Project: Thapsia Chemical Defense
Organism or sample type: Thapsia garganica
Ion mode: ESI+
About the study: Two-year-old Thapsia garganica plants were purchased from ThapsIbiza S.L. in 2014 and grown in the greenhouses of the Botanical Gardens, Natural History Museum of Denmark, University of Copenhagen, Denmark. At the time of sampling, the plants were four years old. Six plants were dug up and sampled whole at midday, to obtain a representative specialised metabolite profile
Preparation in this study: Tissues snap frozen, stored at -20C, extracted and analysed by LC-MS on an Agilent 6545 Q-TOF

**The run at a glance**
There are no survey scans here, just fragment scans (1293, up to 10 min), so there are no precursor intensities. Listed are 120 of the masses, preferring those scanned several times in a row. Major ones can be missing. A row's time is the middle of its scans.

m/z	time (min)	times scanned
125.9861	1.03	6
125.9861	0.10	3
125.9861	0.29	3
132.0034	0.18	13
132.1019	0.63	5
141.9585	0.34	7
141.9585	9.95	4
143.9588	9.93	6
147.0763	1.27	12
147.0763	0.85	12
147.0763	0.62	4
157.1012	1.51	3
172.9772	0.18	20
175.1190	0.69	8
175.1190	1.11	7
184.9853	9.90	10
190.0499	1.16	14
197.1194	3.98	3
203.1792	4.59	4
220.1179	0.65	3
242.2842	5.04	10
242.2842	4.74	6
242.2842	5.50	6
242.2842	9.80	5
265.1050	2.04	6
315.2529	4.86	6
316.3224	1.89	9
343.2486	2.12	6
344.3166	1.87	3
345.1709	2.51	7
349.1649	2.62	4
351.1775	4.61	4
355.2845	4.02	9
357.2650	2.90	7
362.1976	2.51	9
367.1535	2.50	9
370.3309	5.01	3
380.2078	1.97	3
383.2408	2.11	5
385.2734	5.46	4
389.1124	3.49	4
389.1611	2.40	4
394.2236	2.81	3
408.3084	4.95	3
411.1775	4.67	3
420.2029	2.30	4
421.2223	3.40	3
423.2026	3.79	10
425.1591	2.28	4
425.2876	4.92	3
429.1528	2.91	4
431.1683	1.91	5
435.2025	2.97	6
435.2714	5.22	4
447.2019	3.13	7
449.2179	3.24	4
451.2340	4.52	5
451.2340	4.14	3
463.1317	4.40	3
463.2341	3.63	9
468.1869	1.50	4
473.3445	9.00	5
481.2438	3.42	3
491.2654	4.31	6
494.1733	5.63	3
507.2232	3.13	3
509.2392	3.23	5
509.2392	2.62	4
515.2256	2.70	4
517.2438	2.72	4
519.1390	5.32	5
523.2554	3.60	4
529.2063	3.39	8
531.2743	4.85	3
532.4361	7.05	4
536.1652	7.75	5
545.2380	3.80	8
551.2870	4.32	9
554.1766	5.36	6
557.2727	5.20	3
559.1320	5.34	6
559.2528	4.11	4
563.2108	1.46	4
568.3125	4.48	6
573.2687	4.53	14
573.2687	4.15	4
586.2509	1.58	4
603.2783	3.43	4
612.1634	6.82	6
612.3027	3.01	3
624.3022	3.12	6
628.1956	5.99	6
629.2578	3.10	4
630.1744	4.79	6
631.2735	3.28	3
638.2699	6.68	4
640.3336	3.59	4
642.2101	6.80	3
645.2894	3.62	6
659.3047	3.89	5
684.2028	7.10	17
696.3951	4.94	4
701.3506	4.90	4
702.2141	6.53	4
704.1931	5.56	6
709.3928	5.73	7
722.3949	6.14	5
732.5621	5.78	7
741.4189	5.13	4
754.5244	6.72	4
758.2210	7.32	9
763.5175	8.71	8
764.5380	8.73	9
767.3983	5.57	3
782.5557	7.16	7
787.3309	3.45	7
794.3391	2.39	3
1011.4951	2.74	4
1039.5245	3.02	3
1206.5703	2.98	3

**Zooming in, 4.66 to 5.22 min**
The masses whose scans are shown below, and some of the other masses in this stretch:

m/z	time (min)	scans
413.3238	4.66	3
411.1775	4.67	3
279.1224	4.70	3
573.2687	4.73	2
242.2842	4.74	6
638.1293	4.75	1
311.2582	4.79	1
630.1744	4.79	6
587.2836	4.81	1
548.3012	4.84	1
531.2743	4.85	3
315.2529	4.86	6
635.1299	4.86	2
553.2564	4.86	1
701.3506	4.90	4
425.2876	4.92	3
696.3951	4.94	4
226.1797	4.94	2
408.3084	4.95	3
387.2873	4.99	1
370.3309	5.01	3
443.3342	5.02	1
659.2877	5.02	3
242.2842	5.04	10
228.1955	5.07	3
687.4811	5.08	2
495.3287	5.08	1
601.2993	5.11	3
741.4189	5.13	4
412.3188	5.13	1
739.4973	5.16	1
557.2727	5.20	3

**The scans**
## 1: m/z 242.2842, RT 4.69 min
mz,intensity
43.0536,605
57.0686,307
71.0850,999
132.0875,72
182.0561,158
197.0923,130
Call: Composition C16H36N+; not identified further. (p = 0.98). Likely class: Organonitrogen compounds. A better scan would help confirm this.
Peak formulas, by exact mass: 43.0536 C3H7+ (loss of C13H29N); 71.0850 C5H11+ (loss of C11H25N)

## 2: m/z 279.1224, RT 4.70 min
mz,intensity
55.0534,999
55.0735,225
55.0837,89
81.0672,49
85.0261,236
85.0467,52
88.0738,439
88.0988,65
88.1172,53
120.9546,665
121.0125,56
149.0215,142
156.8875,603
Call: Tentative composition C15H19O5+. A better scan would help confirm this. Some main peaks are unassigned, so the spectrum may be mixed.

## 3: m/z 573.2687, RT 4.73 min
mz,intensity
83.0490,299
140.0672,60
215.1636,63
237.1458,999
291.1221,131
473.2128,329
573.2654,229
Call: [M+Na]+ of C29H42O10, probably Neohelmanthicin B, CC=C(C)C(=O)OC(c1cc(OC)c2c(c1)OCO2)C(C)OC(=O)C(C)(O)C(C)OC(=O)CCCCCCC. (p = 0.71).
Possible structures for C29H42O10 [M+Na]+ (probability): Neohelmanthicin B, CC=C(C)C(=O)OC(c1cc(OC)c2c(c1)OCO2)C(C)OC(=O)C(C)(O)C(C)OC(=O)CCCCCCC (71%); other (29%)
Peak formulas, by exact mass: 83.0490 C5H7O+ (piece *C(=O)C(C)=CC); 215.1636 C12H23O3+ (piece *C(C)(O)C(C)OC(=O)CCCCCCC); 237.1458 C12H22NaO3+; 291.1221 C16H19O5+ (piece *C(C)C(OC(=O)C(C)=CC)c1cc(OC)c2c(c1)OCO2); 473.2128 C24H34NaO8+ (loss of C5H8O2); 573.2654 C29H42NaO10+ (precursor)

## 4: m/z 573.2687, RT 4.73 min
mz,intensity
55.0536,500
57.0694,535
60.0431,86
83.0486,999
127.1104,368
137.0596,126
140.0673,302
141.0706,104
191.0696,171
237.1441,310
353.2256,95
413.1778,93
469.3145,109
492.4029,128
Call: [M+Na]+ of C29H42O10, probably Neohelmanthicin B, CC=C(C)C(=O)OC(c1cc(OC)c2c(c1)OCO2)C(C)OC(=O)C(C)(O)C(C)OC(=O)CCCCCCC. (p = 0.74).
Possible structures for C29H42O10 [M+Na]+ (probability): Neohelmanthicin B, CC=C(C)C(=O)OC(c1cc(OC)c2c(c1)OCO2)C(C)OC(=O)C(C)(O)C(C)OC(=O)CCCCCCC (74%); other (26%)
Peak formulas, by exact mass: 55.0536 C4H7+; 57.0694 C4H9+; 83.0486 C5H7O+ (piece *C(=O)C(C)=CC); 137.0596 C8H9O2+; 191.0696 C11H11O3+; 353.2256 C27H29+; 413.1778 C18H30NaO9+ (loss of C11H12O)

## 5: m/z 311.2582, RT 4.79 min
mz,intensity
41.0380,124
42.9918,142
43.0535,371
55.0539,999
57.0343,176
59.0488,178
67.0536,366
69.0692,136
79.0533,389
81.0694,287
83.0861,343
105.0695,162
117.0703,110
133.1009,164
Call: Ion C19H35O3+, likely [M+H]+ of C19H34O3; structure open. (p = 0.85).
Possible structures for C19H34O3 [M+H]+ (probability): S-Methoprene, COC(C)(C)CCCC(C)CC=CC(C)=CC(=O)OC(C)C (48%); other (52%)
Peak formulas, by exact mass: 41.0380 C3H5+; 43.0535 C3H7+; 55.0539 C4H7+; 57.0343 C3H5O+; 59.0488 C3H7O+; 67.0536 C5H7+; 69.0692 C5H9+; 79.0533 C6H7+; 81.0694 C6H9+; 83.0861 C6H11+; 105.0695 C8H9+; 117.0703 C9H9+; 133.1009 C10H13+

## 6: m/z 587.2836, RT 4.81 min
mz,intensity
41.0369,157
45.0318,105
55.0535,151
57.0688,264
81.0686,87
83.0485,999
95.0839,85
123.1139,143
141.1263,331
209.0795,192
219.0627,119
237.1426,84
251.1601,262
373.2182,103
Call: Ion C30H44NaO10+, likely [M+Na]+ of C30H44O10; structure open. (p = 0.84).
Possible structures for C30H44O10 [M+Na]+ (probability): CC=C(C)C(=O)OC(c1cc(OC)c2c(c1)OCO2)C(C)OC(=O)C(C)(O)C(C)OC(=O)CCCCCCCC (in silico) (15%); other (85%)
Peak formulas, by exact mass: 55.0535 C4H7+; 57.0688 C4H9+; 83.0485 C5H7O+; 141.1263 C9H17O+; 209.0795 C11H13O4+; 219.0627 C10H12NaO4+; 251.1601 C13H24NaO3+; 373.2182 C17H34NaO7+

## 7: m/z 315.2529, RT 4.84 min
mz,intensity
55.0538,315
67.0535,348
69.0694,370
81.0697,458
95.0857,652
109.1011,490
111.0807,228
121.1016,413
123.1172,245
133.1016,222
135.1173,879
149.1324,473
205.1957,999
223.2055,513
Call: Composition C18H35O4+; not identified further. (p = 1.00).
Peak formulas, by exact mass: 55.0538 C4H7+; 67.0535 C5H7+; 69.0694 C5H9+; 81.0697 C6H9+; 95.0857 C7H11+; 109.1011 C8H13+; 111.0807 C7H11O+; 121.1016 C9H13+; 123.1172 C9H15+ (loss of C9H20O4); 133.1016 C10H13+; 135.1173 C10H15+; 149.1324 C11H17+; 223.2055 C15H27O+ (loss of C3H8O3)

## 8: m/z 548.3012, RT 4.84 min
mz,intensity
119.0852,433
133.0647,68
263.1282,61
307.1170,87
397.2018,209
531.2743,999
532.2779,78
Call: Ion C33H42NO6+, likely [M+NH4]+ of C33H38O6; structure open. (p = 0.89).
Peak formulas, by exact mass: 119.0852 C9H11+; 133.0647 C9H9O+; 263.1282 C15H19O4+; 307.1170 C16H19O6+; 397.2018 C24H29O5+ (loss of C9H13NO); 531.2743 C33H39O6+ (loss of NH3)

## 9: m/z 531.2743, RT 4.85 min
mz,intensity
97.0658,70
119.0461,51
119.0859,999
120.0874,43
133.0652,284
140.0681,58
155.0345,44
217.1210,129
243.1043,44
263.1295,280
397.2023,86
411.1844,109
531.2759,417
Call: Elutes with scan 8, and together they fit one molecule, C33H38O6, as [M+NH4]+ there and [M+H]+ here. So this ion is probably C33H39O6+.
Peak formulas, by exact mass: 119.0859 C9H11+; 133.0652 C9H9O+; 155.0345 C7H7O4+; 217.1210 C14H17O2+; 531.2759 C33H39O6+ (precursor)

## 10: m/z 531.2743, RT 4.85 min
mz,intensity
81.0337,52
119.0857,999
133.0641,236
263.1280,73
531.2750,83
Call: Appears at about the same time as scan 8, and the two masses fit one molecule, C33H38O6, as [M+NH4]+ there and [M+H]+ here. The ion is then C33H39O6+.
Peak formulas, by exact mass: 81.0337 C5H5O+; 119.0857 C9H11+; 133.0641 C9H9O+; 263.1280 C15H19O4+; 531.2750 C33H39O6+ (precursor)

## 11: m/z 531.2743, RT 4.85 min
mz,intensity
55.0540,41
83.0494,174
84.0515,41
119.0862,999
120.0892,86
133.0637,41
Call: Comes out with scan 8, and together they fit one molecule, C33H38O6, as [M+NH4]+ there and [M+H]+ here. So this ion is probably C33H39O6+.
Peak formulas, by exact mass: 55.0540 C4H7+; 83.0494 C5H7O+; 119.0862 C9H11+; 133.0637 C9H9O+

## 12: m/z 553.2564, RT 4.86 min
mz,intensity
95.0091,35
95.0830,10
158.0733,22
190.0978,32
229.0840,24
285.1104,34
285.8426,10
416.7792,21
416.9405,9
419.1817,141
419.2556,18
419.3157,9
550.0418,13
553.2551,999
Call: Appears at about the same time as scan 8, and the two masses fit one molecule, C33H38O6, as [M+NH4]+ there and [M+Na]+ here. That would make the ion C33H38NaO6+.
Peak formulas, by exact mass: 190.0978 C12H14O2+•; 229.0840 C12H14NaO3+; 419.1817 C24H28NaO5+ (loss of C9H10O); 553.2551 C33H38NaO6+ (precursor)

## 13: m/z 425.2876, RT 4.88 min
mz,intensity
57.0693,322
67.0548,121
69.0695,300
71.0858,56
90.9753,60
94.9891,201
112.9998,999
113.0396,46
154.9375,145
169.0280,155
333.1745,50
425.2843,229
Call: Fragments with one fitting formula: 71.0858 C5H11+, 69.0695 C5H9+, 67.0548 C5H7+, 57.0693 C4H9+. Candidate ion formulas, none certain: C22H42NaO6+, score 0.25. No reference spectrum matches.

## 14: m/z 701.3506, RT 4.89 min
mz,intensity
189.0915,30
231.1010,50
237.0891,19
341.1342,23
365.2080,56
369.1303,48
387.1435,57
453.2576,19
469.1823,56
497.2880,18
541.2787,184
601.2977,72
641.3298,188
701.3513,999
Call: Ion C36H54NaO12+, likely [M+Na]+ of C36H54O12; structure open. (p = 0.90).
Possible structures for C36H54O12 [M+Na]+ (probability): CC=C(C)C(=O)OC1C(C)=C2C(C1OC(=O)CCCCCCCCC)C(C)(OC(C)=O)CC(OC(=O)CCC)C1(O)C2OC(=O)C1(C)O (in silico) (11%); CC=C(C)C(=O)OC1C(C)=C2C(C1OC(=O)CCCCCCC)C(C)(OC(=O)CCC)CC(OC(=O)CCC)C1(O)C2OC(=O)C1(C)O (9%); CC=C(C)C(=O)OC1C(C)=C2C(C1OC(=O)CCCCC(C)CC)C(C)(OC(C)=O)CC(OC(=O)C(C)CC)C1(O)C2OC(=O)C1(C)O (6%); other (74%)
Peak formulas, by exact mass: 189.0915 C12H13O2+; 231.1010 C14H15O3+; 237.0891 C14H14NaO2+; 341.1342 C18H22NaO5+; 365.2080 C22H30NaO3+; 369.1303 C19H22NaO6+; 387.1435 C21H23O7+; 469.1823 C24H30NaO8+; 541.2787 C31H41O8+; 701.3513 C36H54NaO12+ (precursor)

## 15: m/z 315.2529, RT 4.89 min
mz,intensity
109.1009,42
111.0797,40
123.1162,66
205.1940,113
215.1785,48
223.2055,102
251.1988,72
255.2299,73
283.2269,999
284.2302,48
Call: Ion C18H35O4+, likely [M+H]+ of C18H34O4; structure open. (p = 0.99).
Possible structures for C18H34O4 [M+H]+ (probability): Dimethyl hexadecanedioate, COC(=O)CCCCCCCCCCCCCCC(=O)OC (48%); other (52%)
Peak formulas, by exact mass: 109.1009 C8H13+; 111.0797 C7H11O+; 123.1162 C9H15+ (loss of C9H20O4); 205.1940 C15H25+; 215.1785 C16H23+; 223.2055 C15H27O+ (loss of C3H8O3); 283.2269 C17H31O3+ (loss of CH4O)

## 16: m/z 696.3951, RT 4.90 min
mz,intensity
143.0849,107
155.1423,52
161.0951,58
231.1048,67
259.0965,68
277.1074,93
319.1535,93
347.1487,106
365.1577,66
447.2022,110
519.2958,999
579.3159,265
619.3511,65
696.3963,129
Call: Appears at about the same time as scan 14, and together they fit one molecule, C36H54O12, as [M+Na]+ there and [M+NH4]+ here. Tentatively CC=C(C)C(=O)OC1C(C)=C2C(C1OC(=O)CCCCCCC)C(C)(OC(=O)CCC)CC(OC(=O)CCC)C1(O)C2OC(=O)C1(C)O or a related isomer (C36H54O12, [M+NH4]+). (p = 0.51).
Possible structures for C36H54O12 [M+NH4]+ (probability): CC=C(C)C(=O)OC1C(C)=C2C(C1OC(=O)CCCCCCC)C(C)(OC(=O)CCC)CC(OC(=O)CCC)C1(O)C2OC(=O)C1(C)O (8%); CC=C(C)C(=O)OC1C(C)=C2C(C1OC(=O)CCCCCCCCC)C(C)(OC(C)=O)CC(OC(=O)CCC)C1(O)C2OC(=O)C1(C)O (in silico) (5%); CC=C(C)C(=O)OC1C(C)=C2C(C1OC(=O)CCCCC(C)CC)C(C)(OC(C)=O)CC(OC(=O)C(C)CC)C1(O)C2OC(=O)C1(C)O (3%); other (84%)
Peak formulas, by exact mass: 143.0849 C11H11+; 155.1423 C10H19O+; 161.0951 C11H13O+; 259.0965 C15H15O4+; 277.1074 C15H17O5+; 319.1535 C18H23O5+; 347.1487 C19H23O6+; 365.1577 C19H25O7+; 447.2022 C24H31O8+; 519.2958 C29H43O8+ (loss of C7H15NO4); 579.3159 C31H47O10+ (loss of C5H11NO2); 696.3963 C36H58NO12+ (precursor)

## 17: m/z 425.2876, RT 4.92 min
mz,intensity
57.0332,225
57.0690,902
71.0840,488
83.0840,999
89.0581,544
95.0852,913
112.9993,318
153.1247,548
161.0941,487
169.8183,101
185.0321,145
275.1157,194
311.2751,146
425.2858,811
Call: Fragments with one fitting formula: 95.0852 C7H11+, 57.0690 C4H9+, 57.0332 C3H5O+. No formula scored well. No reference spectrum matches.

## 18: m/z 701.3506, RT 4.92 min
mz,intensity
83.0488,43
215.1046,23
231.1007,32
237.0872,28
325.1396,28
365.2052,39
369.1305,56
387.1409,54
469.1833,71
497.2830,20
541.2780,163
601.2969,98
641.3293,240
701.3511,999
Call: Comes out with scan 16, and the two masses fit one molecule, C36H54O12, as [M+NH4]+ there and [M+Na]+ here. So this ion is probably C36H54NaO12+.
Possible structures for C36H54O12 [M+Na]+ (probability): CC=C(C)C(=O)OC1C(C)=C2C(C1OC(=O)CCCCCCCCC)C(C)(OC(C)=O)CC(OC(=O)CCC)C1(O)C2OC(=O)C1(C)O (in silico) (11%); CC=C(C)C(=O)OC1C(C)=C2C(C1OC(=O)CCCCCCC)C(C)(OC(=O)CCC)CC(OC(=O)CCC)C1(O)C2OC(=O)C1(C)O (9%); CC=C(C)C(=O)OC1C(C)=C2C(C1OC(=O)CCCCC(C)CC)C(C)(OC(C)=O)CC(OC(=O)C(C)CC)C1(O)C2OC(=O)C1(C)O (6%); other (74%)
Peak formulas, by exact mass: 83.0488 C5H7O+; 215.1046 C12H16NaO2+; 231.1007 C14H15O3+; 237.0872 C14H14NaO2+; 325.1396 C18H22NaO4+; 369.1305 C19H22NaO6+; 387.1409 C19H24NaO7+; 469.1833 C24H30NaO8+; 641.3293 C34H50NaO10+ (loss of C2H4O2); 701.3511 C36H54NaO12+ (precursor)

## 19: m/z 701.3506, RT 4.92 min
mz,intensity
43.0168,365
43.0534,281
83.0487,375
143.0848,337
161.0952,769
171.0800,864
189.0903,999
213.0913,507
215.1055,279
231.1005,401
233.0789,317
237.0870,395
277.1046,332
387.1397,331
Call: Comes out with scan 16, and the two masses fit one molecule, C36H54O12, as [M+NH4]+ there and [M+Na]+ here. So this ion is probably C36H54NaO12+.
Peak formulas, by exact mass: 43.0168 C2H3O+; 43.0534 C3H7+; 83.0487 C5H7O+; 143.0848 C11H11+; 161.0952 C11H13O+; 171.0800 C12H11O+; 189.0903 C12H13O2+; 213.0913 C14H13O2+; 215.1055 C14H15O2+; 231.1005 C14H15O3+; 233.0789 C11H14NaO4+; 237.0870 C14H14NaO2+; 277.1046 C13H18NaO5+; 387.1397 C19H24NaO7+

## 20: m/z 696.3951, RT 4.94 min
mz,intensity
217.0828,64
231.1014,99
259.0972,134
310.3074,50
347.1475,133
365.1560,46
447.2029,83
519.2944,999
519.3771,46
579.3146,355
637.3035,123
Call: Comes out with scan 14, and the two masses fit one molecule, C36H54O12, as [M+Na]+ there and [M+NH4]+ here. Tentatively CC=C(C)C(=O)OC1C(C)=C2C(C1OC(=O)CCCCCCC)C(C)(OC(=O)CCC)CC(OC(=O)CCC)C1(O)C2OC(=O)C1(C)O or a related isomer (C36H54O12, [M+NH4]+). (p = 0.51).
Possible structures for C36H54O12 [M+NH4]+ (probability): CC=C(C)C(=O)OC1C(C)=C2C(C1OC(=O)CCCCCCC)C(C)(OC(=O)CCC)CC(OC(=O)CCC)C1(O)C2OC(=O)C1(C)O (8%); CC=C(C)C(=O)OC1C(C)=C2C(C1OC(=O)CCCCCCCCC)C(C)(OC(C)=O)CC(OC(=O)CCC)C1(O)C2OC(=O)C1(C)O (in silico) (5%); CC=C(C)C(=O)OC1C(C)=C2C(C1OC(=O)CCCCC(C)CC)C(C)(OC(C)=O)CC(OC(=O)C(C)CC)C1(O)C2OC(=O)C1(C)O (3%); other (84%)
Peak formulas, by exact mass: 231.1014 C14H15O3+; 347.1475 C19H23O6+; 519.2944 C29H43O8+ (loss of C7H15NO4); 579.3146 C31H47O10+ (loss of C5H11NO2)

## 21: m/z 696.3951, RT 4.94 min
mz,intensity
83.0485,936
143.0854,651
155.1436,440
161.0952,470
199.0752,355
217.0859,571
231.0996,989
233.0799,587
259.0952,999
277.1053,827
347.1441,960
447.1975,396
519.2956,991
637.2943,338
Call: Elutes with scan 14, and together they fit one molecule, C36H54O12, as [M+Na]+ there and [M+NH4]+ here. That would make the ion C36H58NO12+.
Possible structures (probability): CC=C(C)C(=O)OC1C(C)=C2C(C1OC(=O)CCCCCCC)C(C)(OC(=O)CCC)CC(OC(=O)CCC)C1(O)C2OC(=O)C1(C)O as [M+NH4]+ (20%); CC=C(C)C(=O)OC1C(C)=C2C(C1OC(=O)CCCCCCC)C(C)(OC(C)=O)CC(O)C1(OC(=O)CCCCC)C2OC(=O)C1(C)O as [M+NH4]+ (4%); CC=C(C)C(=O)OC1C(C)=C2C(C1OC(=O)CCCCC(C)CC)C(C)(OC(C)=O)CC(OC(=O)C(C)CC)C1(O)C2OC(=O)C1(C)O as [M+NH4]+ (4%); CC=C(C)C(=O)OC1C(C)=C2C(C1OC(=O)CCCCCCC)C(C)(OC(C)=O)CC(OC(=O)CCCCCN)C1(O)C2OC(O)C1(C)O as [M+H]+ (3%); other (69%)
Peak formulas, by exact mass: 83.0485 C5H7O+; 143.0854 C11H11+; 155.1436 C10H19O+; 161.0952 C11H13O+; 199.0752 C13H11O2+; 217.0859 C13H13O3+; 233.0799 C13H13O4+; 259.0952 C15H15O4+; 277.1053 C15H17O5+; 519.2956 C29H43O8+ (loss of C7H15NO4)

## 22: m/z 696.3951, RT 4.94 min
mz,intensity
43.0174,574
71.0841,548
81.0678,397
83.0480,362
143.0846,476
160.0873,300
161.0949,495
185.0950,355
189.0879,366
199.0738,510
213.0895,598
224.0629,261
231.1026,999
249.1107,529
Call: Elutes with scan 14, and the two masses fit one molecule, C36H54O12, as [M+Na]+ there and [M+NH4]+ here. The ion is then C36H58NO12+.

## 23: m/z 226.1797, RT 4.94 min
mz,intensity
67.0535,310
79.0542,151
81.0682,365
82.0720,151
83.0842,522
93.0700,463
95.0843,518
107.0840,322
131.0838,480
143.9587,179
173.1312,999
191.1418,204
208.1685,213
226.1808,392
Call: Composition C13H24NO2+; not identified further. A better scan would help confirm this.

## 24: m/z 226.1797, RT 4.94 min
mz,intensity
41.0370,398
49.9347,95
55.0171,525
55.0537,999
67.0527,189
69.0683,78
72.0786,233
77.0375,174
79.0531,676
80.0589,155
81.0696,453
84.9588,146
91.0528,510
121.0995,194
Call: Composition C13H24NO2+; not identified further. A better scan would help confirm this. (p = 0.97).
Peak formulas, by exact mass: 55.0171 C3H3O+ (loss of C10H21NO); 55.0537 C4H7+ (loss of C9H17NO2); 77.0375 C6H5+; 79.0531 C6H7+ (loss of C7H17NO2); 81.0696 C6H9+ (loss of C7H15NO2)

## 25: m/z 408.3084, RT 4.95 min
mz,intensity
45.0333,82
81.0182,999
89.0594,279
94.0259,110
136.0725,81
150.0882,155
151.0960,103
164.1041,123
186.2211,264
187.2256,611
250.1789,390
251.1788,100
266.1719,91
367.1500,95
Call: Fragments with one fitting formula: 89.0594 C4H9O2+, 45.0333 C2H5O+. No formula scored well. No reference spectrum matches.

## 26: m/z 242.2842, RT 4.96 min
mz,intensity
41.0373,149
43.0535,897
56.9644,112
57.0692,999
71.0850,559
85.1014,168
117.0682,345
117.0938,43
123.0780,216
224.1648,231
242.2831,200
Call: Composition C16H36N+; not identified further. (p = 0.98). Likely class: Organonitrogen compounds. A better scan would help confirm this.
Peak formulas, by exact mass: 43.0535 C3H7+ (loss of C13H29N); 57.0692 C4H9+ (loss of C12H27N); 71.0850 C5H11+ (loss of C11H25N); 85.1014 C6H13+ (loss of C10H23N); 242.2831 C16H36N+ (precursor)

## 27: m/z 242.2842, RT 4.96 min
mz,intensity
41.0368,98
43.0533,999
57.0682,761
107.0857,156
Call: Composition C16H36N+; not identified further. A better scan would help confirm this. (p = 0.98).
Peak formulas, by exact mass: 43.0533 C3H7+ (loss of C13H29N)

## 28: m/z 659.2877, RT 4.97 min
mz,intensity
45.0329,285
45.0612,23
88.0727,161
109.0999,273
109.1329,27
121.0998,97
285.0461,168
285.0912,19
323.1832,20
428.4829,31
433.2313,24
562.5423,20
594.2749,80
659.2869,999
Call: Tentative composition C31H48KN4O7S+.

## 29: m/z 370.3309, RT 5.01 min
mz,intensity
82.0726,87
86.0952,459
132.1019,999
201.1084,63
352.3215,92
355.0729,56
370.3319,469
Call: Ion C22H44NO3+, likely [M+H]+ of C22H43NO3; structure open. A better scan would help confirm this. (p = 0.92).
Possible structures for C22H43NO3 [M+H]+ (probability): Leu-C16:0, CCCCCCCCCCCCCCCC(=O)NC(CC(C)C)C(=O)O (16%); N-Palmitoyl isoleucine, CCCCCCCCCCCCCCCC(=O)NC(C(=O)O)C(C)CC (15%); 2-(hexadecanoylamino)hexanoic acid, CCCCCCCCCCCCCCCC(=O)NC(CCCC)C(=O)O (4%); other (65%)
Peak formulas, by exact mass: 86.0952 C5H12N+; 132.1019 C6H14NO2+; 352.3215 C22H42NO2+ (loss of H2O); 370.3319 C22H44NO3+ (precursor)

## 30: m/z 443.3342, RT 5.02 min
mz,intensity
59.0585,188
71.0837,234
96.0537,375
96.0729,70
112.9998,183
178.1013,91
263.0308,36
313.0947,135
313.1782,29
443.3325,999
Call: Tentative composition C23H48NaO6+. A better scan would help confirm this.

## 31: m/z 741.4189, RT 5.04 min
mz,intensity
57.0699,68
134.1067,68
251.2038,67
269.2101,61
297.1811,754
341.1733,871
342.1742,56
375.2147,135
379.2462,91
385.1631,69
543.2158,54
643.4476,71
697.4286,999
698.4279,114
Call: Tentative composition C40H62NaO11+. A better scan would help confirm this. (p = 0.74).
Peak formulas, by exact mass: 57.0699 C4H9+; 269.2101 C16H29O3+; 297.1811 C18H26NaO2+; 341.1733 C21H25O4+; 385.1631 C22H25O6+; 697.4286 C39H62NaO9+ (loss of CO2)

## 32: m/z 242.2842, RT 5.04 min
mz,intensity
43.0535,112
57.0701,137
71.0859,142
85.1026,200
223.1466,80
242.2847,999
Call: Composition C16H36N+; not identified further. (p = 1.00).
Peak formulas, by exact mass: 43.0535 C3H7+ (loss of C13H29N); 57.0701 C4H9+ (loss of C12H27N); 71.0859 C5H11+ (loss of C11H25N); 242.2847 C16H36N+ (precursor)

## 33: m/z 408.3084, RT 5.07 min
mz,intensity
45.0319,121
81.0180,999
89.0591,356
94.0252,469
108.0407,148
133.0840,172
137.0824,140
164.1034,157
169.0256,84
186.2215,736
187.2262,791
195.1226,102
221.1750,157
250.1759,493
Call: Fragments with one fitting formula: 89.0591 C4H9O2+. No formula scored well. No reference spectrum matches.

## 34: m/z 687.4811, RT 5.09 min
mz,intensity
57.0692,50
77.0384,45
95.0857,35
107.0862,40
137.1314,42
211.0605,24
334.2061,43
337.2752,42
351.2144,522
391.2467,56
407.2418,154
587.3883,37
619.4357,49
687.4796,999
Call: Fragments with one fitting formula: 95.0857 C7H11+, 77.0384 C6H5+, 57.0692 C4H9+. No formula scored well. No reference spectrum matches.

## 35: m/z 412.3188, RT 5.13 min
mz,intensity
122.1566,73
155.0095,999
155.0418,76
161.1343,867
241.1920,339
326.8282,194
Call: Composition C25H43NNaO2+; not identified further. Another ion of the same compound would help confirm this. (p = 0.93)

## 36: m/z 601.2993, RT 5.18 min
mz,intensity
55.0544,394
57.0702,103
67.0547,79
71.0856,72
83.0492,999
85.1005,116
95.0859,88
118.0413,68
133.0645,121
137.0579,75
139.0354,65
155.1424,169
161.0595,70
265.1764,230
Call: Ion C31H46NaO10+, likely [M+Na]+ of C31H46O10; structure open. (p = 0.89).
Possible structures for C31H46O10 [M+Na]+ (probability): CC=C(C)C(=O)OC(c1cc(OC)c2c(c1)OCO2)C(C)OC(=O)C(C)(O)C(C)OC(=O)CCCCCCCCC (in silico) (22%); other (78%)
Peak formulas, by exact mass: 55.0544 C4H7+; 57.0702 C4H9+; 67.0547 C5H7+; 71.0856 C5H11+; 83.0492 C5H7O+; 85.1005 C6H13+; 95.0859 C7H11+; 133.0645 C9H9O+; 137.0579 C6H10NaO2+; 139.0354 C5H8NaO3+; 155.1424 C10H19O+; 161.0595 C10H9O2+; 265.1764 C14H26NaO3+

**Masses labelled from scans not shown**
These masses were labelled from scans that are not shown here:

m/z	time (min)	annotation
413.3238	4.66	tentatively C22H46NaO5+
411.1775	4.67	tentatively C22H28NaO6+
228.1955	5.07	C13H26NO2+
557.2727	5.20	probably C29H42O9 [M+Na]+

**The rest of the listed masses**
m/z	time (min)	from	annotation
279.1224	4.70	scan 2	tentatively C15H19O5+ (the spectrum may be mixed)
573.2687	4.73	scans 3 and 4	likely Neohelmanthicin B, C29H42O10 [M+Na]+
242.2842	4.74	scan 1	probably C16H36N+
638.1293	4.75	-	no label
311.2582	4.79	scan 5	probably C19H34O3 [M+H]+
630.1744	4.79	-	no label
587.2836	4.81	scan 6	probably C30H44O10 [M+Na]+
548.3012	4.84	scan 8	probably C33H38O6 [M+NH4]+
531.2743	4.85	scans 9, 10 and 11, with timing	probably [M+H]+ of the molecule that gives 548.3012 (C33H38O6)
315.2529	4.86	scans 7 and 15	probably C18H34O4 [M+H]+
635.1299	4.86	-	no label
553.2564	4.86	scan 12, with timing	probably [M+Na]+ of the molecule that gives 548.3012 (C33H38O6)
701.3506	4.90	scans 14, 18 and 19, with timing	probably [M+Na]+ of the molecule that gives 696.3951 (C36H54O12)
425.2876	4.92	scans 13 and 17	no label
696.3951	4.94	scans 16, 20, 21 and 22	tentatively CC=C(C)C(=O)OC1C(C)=C2C(C1OC(=O)CCCCCCC)C(C)(OC(=O)CCC)CC(OC(=O)CCC)C1(O)C2OC(=O)C1(C)O or an isomer, C36H54O12 [M+NH4]+
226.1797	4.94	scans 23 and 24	probably C13H24NO2+
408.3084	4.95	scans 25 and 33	no label
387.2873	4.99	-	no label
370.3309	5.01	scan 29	probably C22H43NO3 [M+H]+
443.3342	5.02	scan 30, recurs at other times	tentatively C23H48NaO6+ (perhaps background, or a peak's tail)
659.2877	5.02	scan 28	tentatively C31H48KN4O7S+
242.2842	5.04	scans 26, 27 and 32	probably C16H36N+
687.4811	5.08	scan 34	no label
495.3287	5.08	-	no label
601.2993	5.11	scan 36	probably C31H46O10 [M+Na]+
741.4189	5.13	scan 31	tentatively C40H62NaO11+
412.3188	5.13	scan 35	probably C25H43NNaO2+
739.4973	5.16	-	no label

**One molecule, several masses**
- At 4.84 min, 3 masses probably come from one molecule, C33H38O6: 548.3012 [M+NH4]+, 531.2743 [M+H]+ and 553.2564 [M+Na]+.
- At 4.94 min, 2 masses probably come from one molecule, tentatively CC=C(C)C(=O)OC1C(C)=C2C(C1OC(=O)CCCCCCC)C(C)(OC(=O)CCC)CC(OC(=O)CCC)C1(O)C2OC(=O)C1(C)O or an isomer (C36H54O12): 696.3951 [M+NH4]+ and 701.3506 [M+Na]+.